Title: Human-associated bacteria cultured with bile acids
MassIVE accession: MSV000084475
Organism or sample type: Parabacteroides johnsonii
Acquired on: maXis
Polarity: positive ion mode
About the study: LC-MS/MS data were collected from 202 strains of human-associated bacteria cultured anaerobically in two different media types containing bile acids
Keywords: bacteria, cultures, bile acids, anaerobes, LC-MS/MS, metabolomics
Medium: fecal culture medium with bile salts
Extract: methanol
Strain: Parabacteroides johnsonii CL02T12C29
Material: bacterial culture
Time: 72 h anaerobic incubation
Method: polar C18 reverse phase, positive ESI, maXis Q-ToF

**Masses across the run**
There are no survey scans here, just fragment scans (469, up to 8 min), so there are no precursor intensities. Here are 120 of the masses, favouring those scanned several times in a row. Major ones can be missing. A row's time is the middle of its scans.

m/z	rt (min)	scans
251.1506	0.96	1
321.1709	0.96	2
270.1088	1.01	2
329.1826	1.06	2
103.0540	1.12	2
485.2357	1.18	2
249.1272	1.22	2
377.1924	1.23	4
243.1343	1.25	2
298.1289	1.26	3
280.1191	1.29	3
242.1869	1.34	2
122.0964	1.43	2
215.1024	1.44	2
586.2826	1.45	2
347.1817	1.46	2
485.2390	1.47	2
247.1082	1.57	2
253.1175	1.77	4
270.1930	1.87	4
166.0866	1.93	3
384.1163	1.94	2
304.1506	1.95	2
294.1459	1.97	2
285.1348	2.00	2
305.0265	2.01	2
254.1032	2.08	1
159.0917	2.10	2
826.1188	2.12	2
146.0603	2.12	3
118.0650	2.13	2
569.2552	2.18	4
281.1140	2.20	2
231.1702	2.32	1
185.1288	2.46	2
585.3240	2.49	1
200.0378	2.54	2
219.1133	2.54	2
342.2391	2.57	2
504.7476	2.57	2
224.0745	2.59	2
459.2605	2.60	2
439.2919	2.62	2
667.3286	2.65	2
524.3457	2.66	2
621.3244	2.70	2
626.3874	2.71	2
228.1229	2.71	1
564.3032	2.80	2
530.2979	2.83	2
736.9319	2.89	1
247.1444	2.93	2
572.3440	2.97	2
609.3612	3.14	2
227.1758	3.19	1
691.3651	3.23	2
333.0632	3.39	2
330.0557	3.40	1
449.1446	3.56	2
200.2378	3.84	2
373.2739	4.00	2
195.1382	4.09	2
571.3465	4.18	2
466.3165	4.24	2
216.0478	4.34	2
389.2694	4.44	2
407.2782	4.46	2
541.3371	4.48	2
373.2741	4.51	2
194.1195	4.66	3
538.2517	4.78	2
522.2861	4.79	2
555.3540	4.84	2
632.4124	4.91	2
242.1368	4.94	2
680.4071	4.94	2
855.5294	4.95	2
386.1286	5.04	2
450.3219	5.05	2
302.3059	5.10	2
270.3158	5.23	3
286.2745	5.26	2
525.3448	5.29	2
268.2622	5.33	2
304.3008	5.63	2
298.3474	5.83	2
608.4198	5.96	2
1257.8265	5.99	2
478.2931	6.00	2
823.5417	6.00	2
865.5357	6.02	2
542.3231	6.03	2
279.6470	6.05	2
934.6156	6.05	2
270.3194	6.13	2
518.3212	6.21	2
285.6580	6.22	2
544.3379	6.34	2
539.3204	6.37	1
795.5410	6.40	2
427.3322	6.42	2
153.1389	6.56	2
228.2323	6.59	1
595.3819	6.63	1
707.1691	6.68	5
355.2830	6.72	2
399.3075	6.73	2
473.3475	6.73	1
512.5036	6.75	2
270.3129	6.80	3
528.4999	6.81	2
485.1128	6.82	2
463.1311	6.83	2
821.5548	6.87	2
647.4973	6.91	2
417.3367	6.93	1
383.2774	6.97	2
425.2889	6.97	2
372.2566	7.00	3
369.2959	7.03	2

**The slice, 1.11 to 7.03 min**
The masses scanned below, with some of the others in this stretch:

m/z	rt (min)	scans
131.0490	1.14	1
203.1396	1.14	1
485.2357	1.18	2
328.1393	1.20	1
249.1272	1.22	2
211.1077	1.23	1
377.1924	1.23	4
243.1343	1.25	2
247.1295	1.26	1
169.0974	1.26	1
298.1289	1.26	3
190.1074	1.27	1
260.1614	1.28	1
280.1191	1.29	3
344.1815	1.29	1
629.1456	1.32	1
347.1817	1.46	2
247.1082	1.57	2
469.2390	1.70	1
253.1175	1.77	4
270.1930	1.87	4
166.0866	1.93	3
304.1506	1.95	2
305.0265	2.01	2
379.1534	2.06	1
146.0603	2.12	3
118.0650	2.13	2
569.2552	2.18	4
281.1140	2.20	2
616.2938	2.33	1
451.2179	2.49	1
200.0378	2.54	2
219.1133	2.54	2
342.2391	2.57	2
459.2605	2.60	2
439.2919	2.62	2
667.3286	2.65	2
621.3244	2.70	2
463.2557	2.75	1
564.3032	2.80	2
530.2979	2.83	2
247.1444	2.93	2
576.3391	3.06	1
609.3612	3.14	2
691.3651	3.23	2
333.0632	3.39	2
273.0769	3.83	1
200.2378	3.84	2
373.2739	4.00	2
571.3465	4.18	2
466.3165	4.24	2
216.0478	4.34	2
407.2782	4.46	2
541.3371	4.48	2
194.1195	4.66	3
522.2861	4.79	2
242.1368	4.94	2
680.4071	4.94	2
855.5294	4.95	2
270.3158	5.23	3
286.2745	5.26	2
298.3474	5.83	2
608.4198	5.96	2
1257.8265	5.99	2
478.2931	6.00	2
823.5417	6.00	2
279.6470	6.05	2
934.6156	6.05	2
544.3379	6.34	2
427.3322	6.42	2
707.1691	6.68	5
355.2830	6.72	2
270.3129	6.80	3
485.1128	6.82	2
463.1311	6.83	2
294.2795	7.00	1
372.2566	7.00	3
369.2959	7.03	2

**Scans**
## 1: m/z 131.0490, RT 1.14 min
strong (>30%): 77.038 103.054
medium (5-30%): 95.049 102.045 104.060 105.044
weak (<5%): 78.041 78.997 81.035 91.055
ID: Composition C9H7O+; not identified further. A better scan would help confirm this.
Peaks:
- 77.038 = C6H5+ (C3H2O lost)
- 103.054 = C8H7+ (CO lost)

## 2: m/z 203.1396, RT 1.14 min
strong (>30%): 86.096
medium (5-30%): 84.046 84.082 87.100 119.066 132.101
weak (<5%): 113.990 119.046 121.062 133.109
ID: Likely formula C9H18N2O3 ([M+H]+, ion C9H19N2O3+). A better scan would help confirm this.
Candidates for C9H18N2O3 [M+H]+, with the chance of each:
- H-Beta-Ala-Leu-OH, CC(C)CC(NC(=O)CCN)C(=O)O: 13%
- Ala-Ile, CCC(C)C(NC(=O)C(C)N)C(=O)O: 7%
- Leu-ala, CC(C)CC(N)C(=O)NC(C)C(=O)O: 5%
- Ala-Leu, CC(C)CC(NC(=O)C(C)N)C(=O)O: 5%
- not listed: 70%
Peaks:
- 84.082 = C5H10N+
- 86.096 = C5H12N+
- 119.046 = C3H7N2O3+ (C6H12 lost)
- 132.101 = C6H14NO2+ (C3H5NO lost)

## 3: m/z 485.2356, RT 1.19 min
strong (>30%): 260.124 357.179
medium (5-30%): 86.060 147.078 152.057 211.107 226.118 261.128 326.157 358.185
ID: Tentative composition C20H33N6O8+. A better scan would help confirm this.
Peaks:
- 86.060 = C4H8NO+
- 152.057 = C5H6N5O+
- 211.107 = C10H15N2O3+
- 226.118 = C10H16N3O3+
- 260.124 = C10H18N3O5+
- 326.157 = C14H22N4O5+•

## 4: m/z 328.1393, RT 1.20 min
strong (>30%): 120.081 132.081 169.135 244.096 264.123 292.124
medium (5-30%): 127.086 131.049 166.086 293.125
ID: Composition C15H22NO7+; not identified further.

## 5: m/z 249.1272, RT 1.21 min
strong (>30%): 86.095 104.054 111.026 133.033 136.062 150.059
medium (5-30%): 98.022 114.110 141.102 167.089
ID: Tentatively CSCCC(NC(=O)C(N)C(C)C)C(=O)O or a related isomer (C10H20N2O3S, [M+H]+). A better scan would help confirm this.
Peaks:
- 86.095 = C5H12N+
- 111.026 = C6H7S+
- 136.062 = C7H8N2O+•
- 141.102 = C7H13N2O+
- 150.059 = C5H12NO2S+ (C5H9NO lost)

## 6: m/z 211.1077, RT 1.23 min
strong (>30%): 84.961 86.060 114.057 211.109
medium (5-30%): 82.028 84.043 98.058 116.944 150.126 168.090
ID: By mass alone: 86.060 C4H8NO+.

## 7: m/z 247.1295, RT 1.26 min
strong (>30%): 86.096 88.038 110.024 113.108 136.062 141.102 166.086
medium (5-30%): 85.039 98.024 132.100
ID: Tentatively aspartylleucine, CC(C)CC(NC(=O)C(N)CC(=O)O)C(=O)O or a related isomer (C10H18N2O5, [M+H]+). Class: Carboxylic acids and derivatives.
Peaks:
- 85.039 = C3H5N2O+
- 86.096 = C5H12N+
- 88.038 = C3H6NO2+
- 98.024 = C4H4NO2+
- 110.024 = C5H4NO2+
- 113.108 = C6H13N2+
- 141.102 = C7H13N2O+
- 166.086 = C9H12NO2+

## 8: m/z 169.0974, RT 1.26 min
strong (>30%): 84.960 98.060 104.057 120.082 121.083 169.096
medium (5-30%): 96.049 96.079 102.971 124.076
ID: Composition C8H13N2O2+; not identified further. A better scan would help confirm this.

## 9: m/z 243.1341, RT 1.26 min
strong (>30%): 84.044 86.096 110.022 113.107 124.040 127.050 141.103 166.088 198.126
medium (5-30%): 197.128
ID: Tentative composition C11H19N2O4+.
Peaks:
- 84.044 = C4H6NO+
- 86.096 = C5H12N+
- 113.107 = C6H13N2+
- 124.040 = C6H6NO2+
- 127.050 = C5H7N2O2+
- 141.103 = C7H13N2O+
- 197.128 = C10H17N2O2+ (CH2O2 lost)

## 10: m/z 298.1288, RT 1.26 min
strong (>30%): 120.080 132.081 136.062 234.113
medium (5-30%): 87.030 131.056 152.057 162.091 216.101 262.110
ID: Likely formula C14H19NO6 ([M+H]+, ion C14H20NO6+).
Candidates for C14H19NO6 [M+H]+, with the chance of each:
- O=C(O)C(Cc1ccccc1)NCC1(O)OCC(O)C1O: 38%
- O=CC(O)C(O)C(O)CNC(Cc1ccccc1)C(=O)O (in silico): 3%
- not listed: 59%
Peaks:
- 120.080 = C8H10N+
- 132.081 = C9H10N+
- 162.091 = C10H12NO+
- 216.101 = C13H14NO2+
- 234.113 = C13H16NO3+ (CH2O2 + H2O lost)

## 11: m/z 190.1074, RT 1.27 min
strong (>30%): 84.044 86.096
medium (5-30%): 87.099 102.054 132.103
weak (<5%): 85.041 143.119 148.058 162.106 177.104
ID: Composition C8H16NO4+; not identified further. A better scan would help confirm this.
Peaks:
- 84.044 = C4H6NO+
- 86.096 = C5H12N+
- 132.103 = C6H14NO2+ (C2H2O2 lost)

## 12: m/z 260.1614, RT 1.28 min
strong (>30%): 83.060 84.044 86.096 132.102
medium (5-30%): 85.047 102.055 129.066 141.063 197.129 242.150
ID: Tentatively Gln-Leu, CC(C)CC(NC(=O)C(N)CCC(N)=O)C(=O)O or a related isomer (C11H21N3O4, [M+H]+). Class: Carboxylic acids and derivatives.
Peaks:
- 83.060 = C4H7N2+
- 84.044 = C4H6NO+
- 86.096 = C5H12N+
- 102.055 = C4H8NO2+
- 129.066 = C5H9N2O2+
- 132.102 = C6H14NO2+
- 197.129 = C10H17N2O2+ (CH5NO2 lost)
- 242.150 = C11H20N3O3+ (H2O lost)

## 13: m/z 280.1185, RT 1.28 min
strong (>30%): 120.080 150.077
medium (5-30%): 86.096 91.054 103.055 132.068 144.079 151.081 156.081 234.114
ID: Appears at about the same time as scan 10, and together they fit one molecule, C14H19NO6, as [M+H]+ there and [M+H-H2O]+ here. That would make the ion C14H18NO5+.

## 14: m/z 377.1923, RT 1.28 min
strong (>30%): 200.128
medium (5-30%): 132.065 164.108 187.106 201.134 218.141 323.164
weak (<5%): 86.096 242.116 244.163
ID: Tentative composition C16H29N2O8+.
Candidates for C16H28N2O8 [M+H]+, with the chance of each:
- O=C(O)CCCCCCC(=O)NCCN(CCOCC(=O)O)CC(=O)O (in silico): 20%
- not listed: 80%
Peaks:
- 86.096 = C5H12N+
- 132.065 = C5H10NO3+
- 164.108 = C10H14NO+
- 200.128 = C10H18NO3+
- 218.141 = C13H18N2O+•

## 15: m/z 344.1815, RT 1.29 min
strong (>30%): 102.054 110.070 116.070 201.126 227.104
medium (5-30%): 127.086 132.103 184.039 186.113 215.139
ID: Tentative composition C15H26N3O6+.
Candidates for C15H25N3O6 [M+H]+, with the chance of each:
- Glu-Val-Pro, CC(C)C(NC(=O)C(N)CCC(=O)O)C(=O)N1CCCC1C(=O)O: 9%
- Asp-Leu-Pro, CC(C)CC(NC(=O)C(N)CC(=O)O)C(=O)N1CCCC1C(=O)O: 5%
- Asp-Ile-Pro, CCC(C)C(NC(=O)C(N)CC(=O)O)C(=O)N1CCCC1C(=O)O: 5%
- CNC(CC(=O)O)C(=O)NC(C(=O)N1CCCC1C(=O)O)C(C)C (in silico): 4%
- not listed: 77%
Peaks:
- 102.054 = C4H8NO2+
- 110.070 = C5H8N3+
- 116.070 = C5H10NO2+
- 127.086 = C6H11N2O+
- 184.039 = C11H6NO2+
- 186.113 = C9H16NO3+
- 201.126 = C12H15N3+•
- 215.139 = C10H19N2O3+
- 227.104 = C13H13N3O+•

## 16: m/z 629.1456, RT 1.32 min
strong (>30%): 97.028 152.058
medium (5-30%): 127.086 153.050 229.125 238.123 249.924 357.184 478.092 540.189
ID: Tentative composition C20H26N10O12P+.
Candidates for C20H25N10O12P [M+H]+, with the chance of each:
- Nc1nc2c(ncn2C2OC(COP(=O)(O)OC3C(CO)OC(n4cnc5c(=O)[nH]c(N)nc54)C3O)C(O)C2O)c(=O)[nH]1: 43%
- not listed: 57%
Peaks:
- 97.028 = C5H5O2+
- 127.086 = C6H11N2O+
- 153.050 = C3H9N2O5+

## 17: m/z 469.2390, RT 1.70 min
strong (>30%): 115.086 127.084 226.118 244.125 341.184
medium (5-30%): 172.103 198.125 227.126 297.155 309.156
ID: By mass alone: 115.086 C5H11N2O+.

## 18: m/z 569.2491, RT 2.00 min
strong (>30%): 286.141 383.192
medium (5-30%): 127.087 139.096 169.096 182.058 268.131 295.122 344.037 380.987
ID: By mass alone: 127.087 C6H11N2O+.

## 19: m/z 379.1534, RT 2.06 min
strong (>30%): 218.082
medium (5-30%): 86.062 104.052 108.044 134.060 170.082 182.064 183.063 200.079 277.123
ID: By mass alone: 170.082 C8H12NO3+, 108.044 C6H6NO+.

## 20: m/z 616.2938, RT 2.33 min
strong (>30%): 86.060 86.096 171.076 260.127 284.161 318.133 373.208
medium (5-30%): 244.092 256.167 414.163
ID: Likely formula C25H41N7O11 ([M+H]+, ion C25H42N7O11+). A better scan would help confirm this.
Peaks:
- 86.060 = C4H8NO+
- 86.096 = C5H12N+
- 171.076 = C7H11N2O3+
- 244.092 = C9H14N3O5+
- 318.133 = C17H20NO5+
- 414.163 = C16H24N5O8+

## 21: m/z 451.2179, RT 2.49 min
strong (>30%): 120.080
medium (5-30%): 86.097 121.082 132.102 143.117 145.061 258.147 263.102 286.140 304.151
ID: Likely formula C21H30N4O7 ([M+H]+, ion C21H31N4O7+). A better scan would help confirm this.
Candidates for C21H30N4O7 [M+H]+, with the chance of each:
- CC(C)C(NC(=O)C(N)CCC(=O)O)C(=O)NC(Cc1ccccc1)C(=O)NCC(=O)O (in silico): 14%
- not listed: 86%
Peaks:
- 86.097 = C5H12N+
- 120.080 = C8H10N+
- 132.102 = C6H14NO2+
- 145.061 = C5H9N2O3+
- 263.102 = C13H15N2O4+
- 286.140 = C12H20N3O5+

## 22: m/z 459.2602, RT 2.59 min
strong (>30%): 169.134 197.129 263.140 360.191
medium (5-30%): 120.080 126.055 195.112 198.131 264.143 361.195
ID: Likely formula C24H34N4O5 ([M+H]+, ion C24H35N4O5+). Class: Polypeptides.
Candidates for C24H34N4O5 [M+H]+, with the chance of each:
- CC(C)C(N)C(=O)N1CCCC1C(=O)N1CCCC1C(=O)NC(Cc1ccccc1)C(=O)O (in silico): 23%
- not listed: 77%
Peaks:
- 120.080 = C8H10N+
- 126.055 = C6H8NO2+
- 169.134 = C9H17N2O+
- 195.112 = C10H15N2O2+
- 263.140 = C14H19N2O3+
- 360.191 = C19H26N3O4+ (C5H9NO lost)

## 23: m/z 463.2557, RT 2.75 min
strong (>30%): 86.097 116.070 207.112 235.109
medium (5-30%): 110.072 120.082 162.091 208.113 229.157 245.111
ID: Likely formula C23H34N4O6 ([M+H]+, ion C23H35N4O6+). Class: Polypeptides.
Candidates for C23H34N4O6 [M+H]+, with the chance of each:
- CCC(C)C(NC(=O)C(Cc1ccccc1)NC(=O)C(N)CO)C(=O)N1CCCC1C(=O)O (in silico): 7%
- CC(C)CC(NC(=O)C(Cc1ccccc1)NC(=O)C(N)CO)C(=O)N1CCCC1C(=O)O (in silico): 7%
- not listed: 86%
Peaks:
- 86.097 = C5H12N+
- 110.072 = C5H8N3+
- 116.070 = C5H10NO2+
- 120.082 = C8H10N+
- 162.091 = C10H12NO+
- 207.112 = C11H15N2O2+
- 229.157 = C14H19N3+•

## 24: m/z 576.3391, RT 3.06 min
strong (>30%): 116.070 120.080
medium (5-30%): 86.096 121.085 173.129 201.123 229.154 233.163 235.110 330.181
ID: Likely formula C29H45N5O7 ([M+H]+, ion C29H46N5O7+). Class: Polypeptides.
Candidates for C29H45N5O7 [M+H]+, with the chance of each:
- CCC(C)C(NC(=O)C(CC(C)C)NC(=O)C(CO)NC(=O)C(N)Cc1ccccc1)C(=O)N1CCCC1C(=O)O (in silico): 6%
- CCC(C)C(NC(=O)C(N)Cc1ccccc1)C(=O)NC(CO)C(=O)NC(C(=O)N1CCCC1C(=O)O)C(C)CC (in silico): 4%
- not listed: 90%
Peaks:
- 86.096 = C5H12N+
- 116.070 = C5H10NO2+
- 120.080 = C8H10N+
- 173.129 = C8H17N2O2+
- 201.123 = C9H17N2O3+
- 229.154 = C11H21N2O3+
- 235.110 = C15H13N3+•
- 330.181 = C18H24N3O3+

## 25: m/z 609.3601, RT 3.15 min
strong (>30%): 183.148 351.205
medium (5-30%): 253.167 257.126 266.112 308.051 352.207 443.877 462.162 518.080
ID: Unassigned.

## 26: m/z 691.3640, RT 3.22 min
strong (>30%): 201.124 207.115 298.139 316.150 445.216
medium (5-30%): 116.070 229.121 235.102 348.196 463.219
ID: Likely formula C33H50N6O10 ([M+H]+, ion C33H51N6O10+). Class: Polypeptides.
Candidates for C33H50N6O10 [M+H]+, with the chance of each:
- CCC(C)C(NC(=O)C(Cc1ccccc1)NC(=O)C(CO)NC(=O)C(CC(C)C)NC(=O)C(N)CC(=O)O)C(=O)N1CCCC1C(=O)O (in silico): 7%
- CCC(C)C(NC(=O)C(N)CC(=O)O)C(=O)NC(CO)C(=O)NC(Cc1ccccc1)C(=O)NC(C(=O)N1CCCC1C(=O)O)C(C)CC (in silico): 4%
- not listed: 89%
Peaks:
- 116.070 = C5H10NO2+
- 201.124 = C9H17N2O3+
- 229.121 = C13H15N3O+•
- 298.139 = C13H20N3O5+
- 316.150 = C13H22N3O6+
- 348.196 = C23H26NO2+
- 463.219 = C22H31N4O7+

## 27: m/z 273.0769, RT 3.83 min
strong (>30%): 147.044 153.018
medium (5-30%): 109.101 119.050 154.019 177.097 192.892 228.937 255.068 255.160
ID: Composition C15H13O5+; not identified further.
Peaks:
- 119.050 = C8H7O+
- 147.044 = C9H7O2+
- 153.018 = C7H5O4+

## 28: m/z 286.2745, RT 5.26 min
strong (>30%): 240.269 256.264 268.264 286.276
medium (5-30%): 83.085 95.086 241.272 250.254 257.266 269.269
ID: [M+H]+ of C17H35NO2. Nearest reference: SPB 17:1;O2; the fit is partial. Compound class: sphingoid base.
Peaks:
- 240.269 = C16H34N+ (CH2O2 lost)
- 250.254 = C17H32N+ (2 H2O lost)
- 256.264 = C16H34NO+ (CH2O lost)
- 268.264 = C17H34NO+ (H2O lost)
- 286.276 = C17H36NO2+ precursor

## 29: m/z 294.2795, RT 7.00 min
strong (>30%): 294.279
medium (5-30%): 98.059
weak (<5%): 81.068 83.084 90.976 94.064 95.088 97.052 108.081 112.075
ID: Composition C19H36NO+; not identified further.
Candidates for C19H35NO [M+H]+, with the chance of each:
- hydroxy perhexiline, OC1CCC(C(CC2CCCCN2)C2CCCCC2)CC1: 22%
- 3,7,11-trimethyl-N-(2-methylpropyl)dodeca-2,4-dienamide, CC(C=CCC(C)CCCC(C)C)=CC(=O)NCC(C)C: 4%
- 2-methylidene-5-pentadecyl-3H-1,3-oxazole, C=C1NC=C(CCCCCCCCCCCCCCC)O1: 3%
- not listed: 71%
Peaks:
- 98.059 = C5H8NO+
- 108.081 = C7H10N+
- 112.075 = C6H10NO+
- 294.279 = C19H36NO+ precursor

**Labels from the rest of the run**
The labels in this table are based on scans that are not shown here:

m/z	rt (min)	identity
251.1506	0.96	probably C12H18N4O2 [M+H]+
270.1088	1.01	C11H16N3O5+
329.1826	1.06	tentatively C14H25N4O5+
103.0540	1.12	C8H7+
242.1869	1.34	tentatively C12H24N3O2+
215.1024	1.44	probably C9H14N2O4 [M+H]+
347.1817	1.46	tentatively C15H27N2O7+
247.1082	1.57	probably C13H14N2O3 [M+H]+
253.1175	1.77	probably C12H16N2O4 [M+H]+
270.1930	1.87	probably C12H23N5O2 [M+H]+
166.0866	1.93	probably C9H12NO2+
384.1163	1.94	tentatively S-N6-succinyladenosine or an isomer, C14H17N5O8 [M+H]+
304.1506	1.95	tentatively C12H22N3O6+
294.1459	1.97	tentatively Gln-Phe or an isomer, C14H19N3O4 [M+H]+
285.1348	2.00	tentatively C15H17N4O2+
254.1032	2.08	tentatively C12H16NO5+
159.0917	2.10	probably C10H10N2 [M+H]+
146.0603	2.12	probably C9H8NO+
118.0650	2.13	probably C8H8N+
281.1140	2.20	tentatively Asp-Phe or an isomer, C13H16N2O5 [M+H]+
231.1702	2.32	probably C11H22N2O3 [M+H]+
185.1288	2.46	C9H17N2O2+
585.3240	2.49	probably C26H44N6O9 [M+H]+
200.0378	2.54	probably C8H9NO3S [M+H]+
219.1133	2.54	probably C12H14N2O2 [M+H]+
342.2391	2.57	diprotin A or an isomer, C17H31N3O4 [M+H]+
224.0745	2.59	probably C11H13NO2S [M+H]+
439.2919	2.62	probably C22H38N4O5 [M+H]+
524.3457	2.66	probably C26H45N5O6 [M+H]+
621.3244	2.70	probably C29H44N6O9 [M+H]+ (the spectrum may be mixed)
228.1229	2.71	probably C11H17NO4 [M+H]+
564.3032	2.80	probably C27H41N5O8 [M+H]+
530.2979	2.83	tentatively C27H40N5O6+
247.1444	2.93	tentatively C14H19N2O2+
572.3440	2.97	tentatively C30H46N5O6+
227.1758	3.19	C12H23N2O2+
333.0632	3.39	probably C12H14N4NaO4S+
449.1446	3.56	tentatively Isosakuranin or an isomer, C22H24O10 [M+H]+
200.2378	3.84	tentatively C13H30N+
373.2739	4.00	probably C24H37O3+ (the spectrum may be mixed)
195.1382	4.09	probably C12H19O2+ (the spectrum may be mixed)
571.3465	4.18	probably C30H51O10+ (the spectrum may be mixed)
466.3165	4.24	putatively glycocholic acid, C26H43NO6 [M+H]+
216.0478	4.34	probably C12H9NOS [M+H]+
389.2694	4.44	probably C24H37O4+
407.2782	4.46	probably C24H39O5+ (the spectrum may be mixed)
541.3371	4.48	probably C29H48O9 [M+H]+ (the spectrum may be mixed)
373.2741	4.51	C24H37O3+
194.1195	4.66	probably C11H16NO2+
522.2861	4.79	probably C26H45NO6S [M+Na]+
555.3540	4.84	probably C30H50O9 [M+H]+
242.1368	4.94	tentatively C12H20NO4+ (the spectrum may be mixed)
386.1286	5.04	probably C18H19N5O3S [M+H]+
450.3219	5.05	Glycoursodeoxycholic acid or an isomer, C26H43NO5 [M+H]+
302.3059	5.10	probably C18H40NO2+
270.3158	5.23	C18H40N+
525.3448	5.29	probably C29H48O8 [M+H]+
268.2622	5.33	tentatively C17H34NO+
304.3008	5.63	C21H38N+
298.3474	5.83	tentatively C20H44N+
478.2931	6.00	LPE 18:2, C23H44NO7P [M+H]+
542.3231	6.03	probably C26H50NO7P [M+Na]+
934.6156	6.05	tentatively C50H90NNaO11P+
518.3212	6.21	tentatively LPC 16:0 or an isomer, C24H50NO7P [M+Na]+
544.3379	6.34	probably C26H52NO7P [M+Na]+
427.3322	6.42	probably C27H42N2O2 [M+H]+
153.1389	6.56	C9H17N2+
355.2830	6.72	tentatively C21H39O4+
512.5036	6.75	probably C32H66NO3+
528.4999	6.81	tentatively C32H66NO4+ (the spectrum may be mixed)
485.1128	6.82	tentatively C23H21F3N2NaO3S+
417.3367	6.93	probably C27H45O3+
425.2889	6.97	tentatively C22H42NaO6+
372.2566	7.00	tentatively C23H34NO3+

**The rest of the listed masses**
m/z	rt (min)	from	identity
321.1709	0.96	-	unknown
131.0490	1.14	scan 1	probably C9H7O+
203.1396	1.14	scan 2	probably C9H18N2O3 [M+H]+
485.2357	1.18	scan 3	tentatively C20H33N6O8+
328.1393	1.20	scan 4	probably C15H22NO7+
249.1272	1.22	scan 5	tentatively CSCCC(NC(=O)C(N)C(C)C)C(=O)O or an isomer, C10H20N2O3S [M+H]+
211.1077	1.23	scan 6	unknown
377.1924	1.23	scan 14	tentatively C16H29N2O8+
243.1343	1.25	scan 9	tentatively C11H19N2O4+
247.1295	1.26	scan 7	tentatively aspartylleucine or an isomer, C10H18N2O5 [M+H]+
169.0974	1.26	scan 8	probably C8H13N2O2+
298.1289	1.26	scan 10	probably C14H19NO6 [M+H]+
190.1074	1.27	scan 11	probably C8H16NO4+
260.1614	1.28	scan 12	tentatively Gln-Leu or an isomer, C11H21N3O4 [M+H]+
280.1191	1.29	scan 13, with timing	probably [M+H-H2O]+ of the molecule that gives 298.1289 (C14H19NO6)
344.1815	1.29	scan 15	tentatively C15H26N3O6+
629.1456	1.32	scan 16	tentatively C20H26N10O12P+
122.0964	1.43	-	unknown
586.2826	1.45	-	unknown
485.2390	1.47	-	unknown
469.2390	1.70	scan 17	unknown
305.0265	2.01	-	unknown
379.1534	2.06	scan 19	unknown
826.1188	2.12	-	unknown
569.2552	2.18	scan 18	unknown
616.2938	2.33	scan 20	probably C25H41N7O11 [M+H]+
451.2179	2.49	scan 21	probably C21H30N4O7 [M+H]+
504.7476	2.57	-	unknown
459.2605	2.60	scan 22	probably C24H34N4O5 [M+H]+
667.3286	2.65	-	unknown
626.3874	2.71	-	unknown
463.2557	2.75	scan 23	probably C23H34N4O6 [M+H]+
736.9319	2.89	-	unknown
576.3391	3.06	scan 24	probably C29H45N5O7 [M+H]+
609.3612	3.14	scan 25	unknown
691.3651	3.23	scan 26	probably C33H50N6O10 [M+H]+
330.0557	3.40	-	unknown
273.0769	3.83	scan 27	C15H13O5+
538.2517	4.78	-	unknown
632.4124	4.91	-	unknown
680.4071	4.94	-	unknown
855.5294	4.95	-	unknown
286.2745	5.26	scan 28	tentatively SPB 17:1;O2 or an isomer, C17H35NO2 [M+H]+
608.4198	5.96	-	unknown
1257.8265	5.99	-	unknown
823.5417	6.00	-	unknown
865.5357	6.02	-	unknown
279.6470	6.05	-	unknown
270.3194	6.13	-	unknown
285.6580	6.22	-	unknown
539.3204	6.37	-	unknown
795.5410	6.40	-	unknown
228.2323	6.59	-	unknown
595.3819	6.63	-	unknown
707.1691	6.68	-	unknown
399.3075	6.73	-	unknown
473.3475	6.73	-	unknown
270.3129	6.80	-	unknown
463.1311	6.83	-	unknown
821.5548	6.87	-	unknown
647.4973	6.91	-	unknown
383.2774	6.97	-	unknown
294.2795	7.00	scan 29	C19H36NO+
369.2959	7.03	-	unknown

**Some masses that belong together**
- At 1.26 min, 2 masses probably come from one molecule, C14H19NO6: 298.1289 [M+H]+ and 280.1191 [M+H-H2O]+.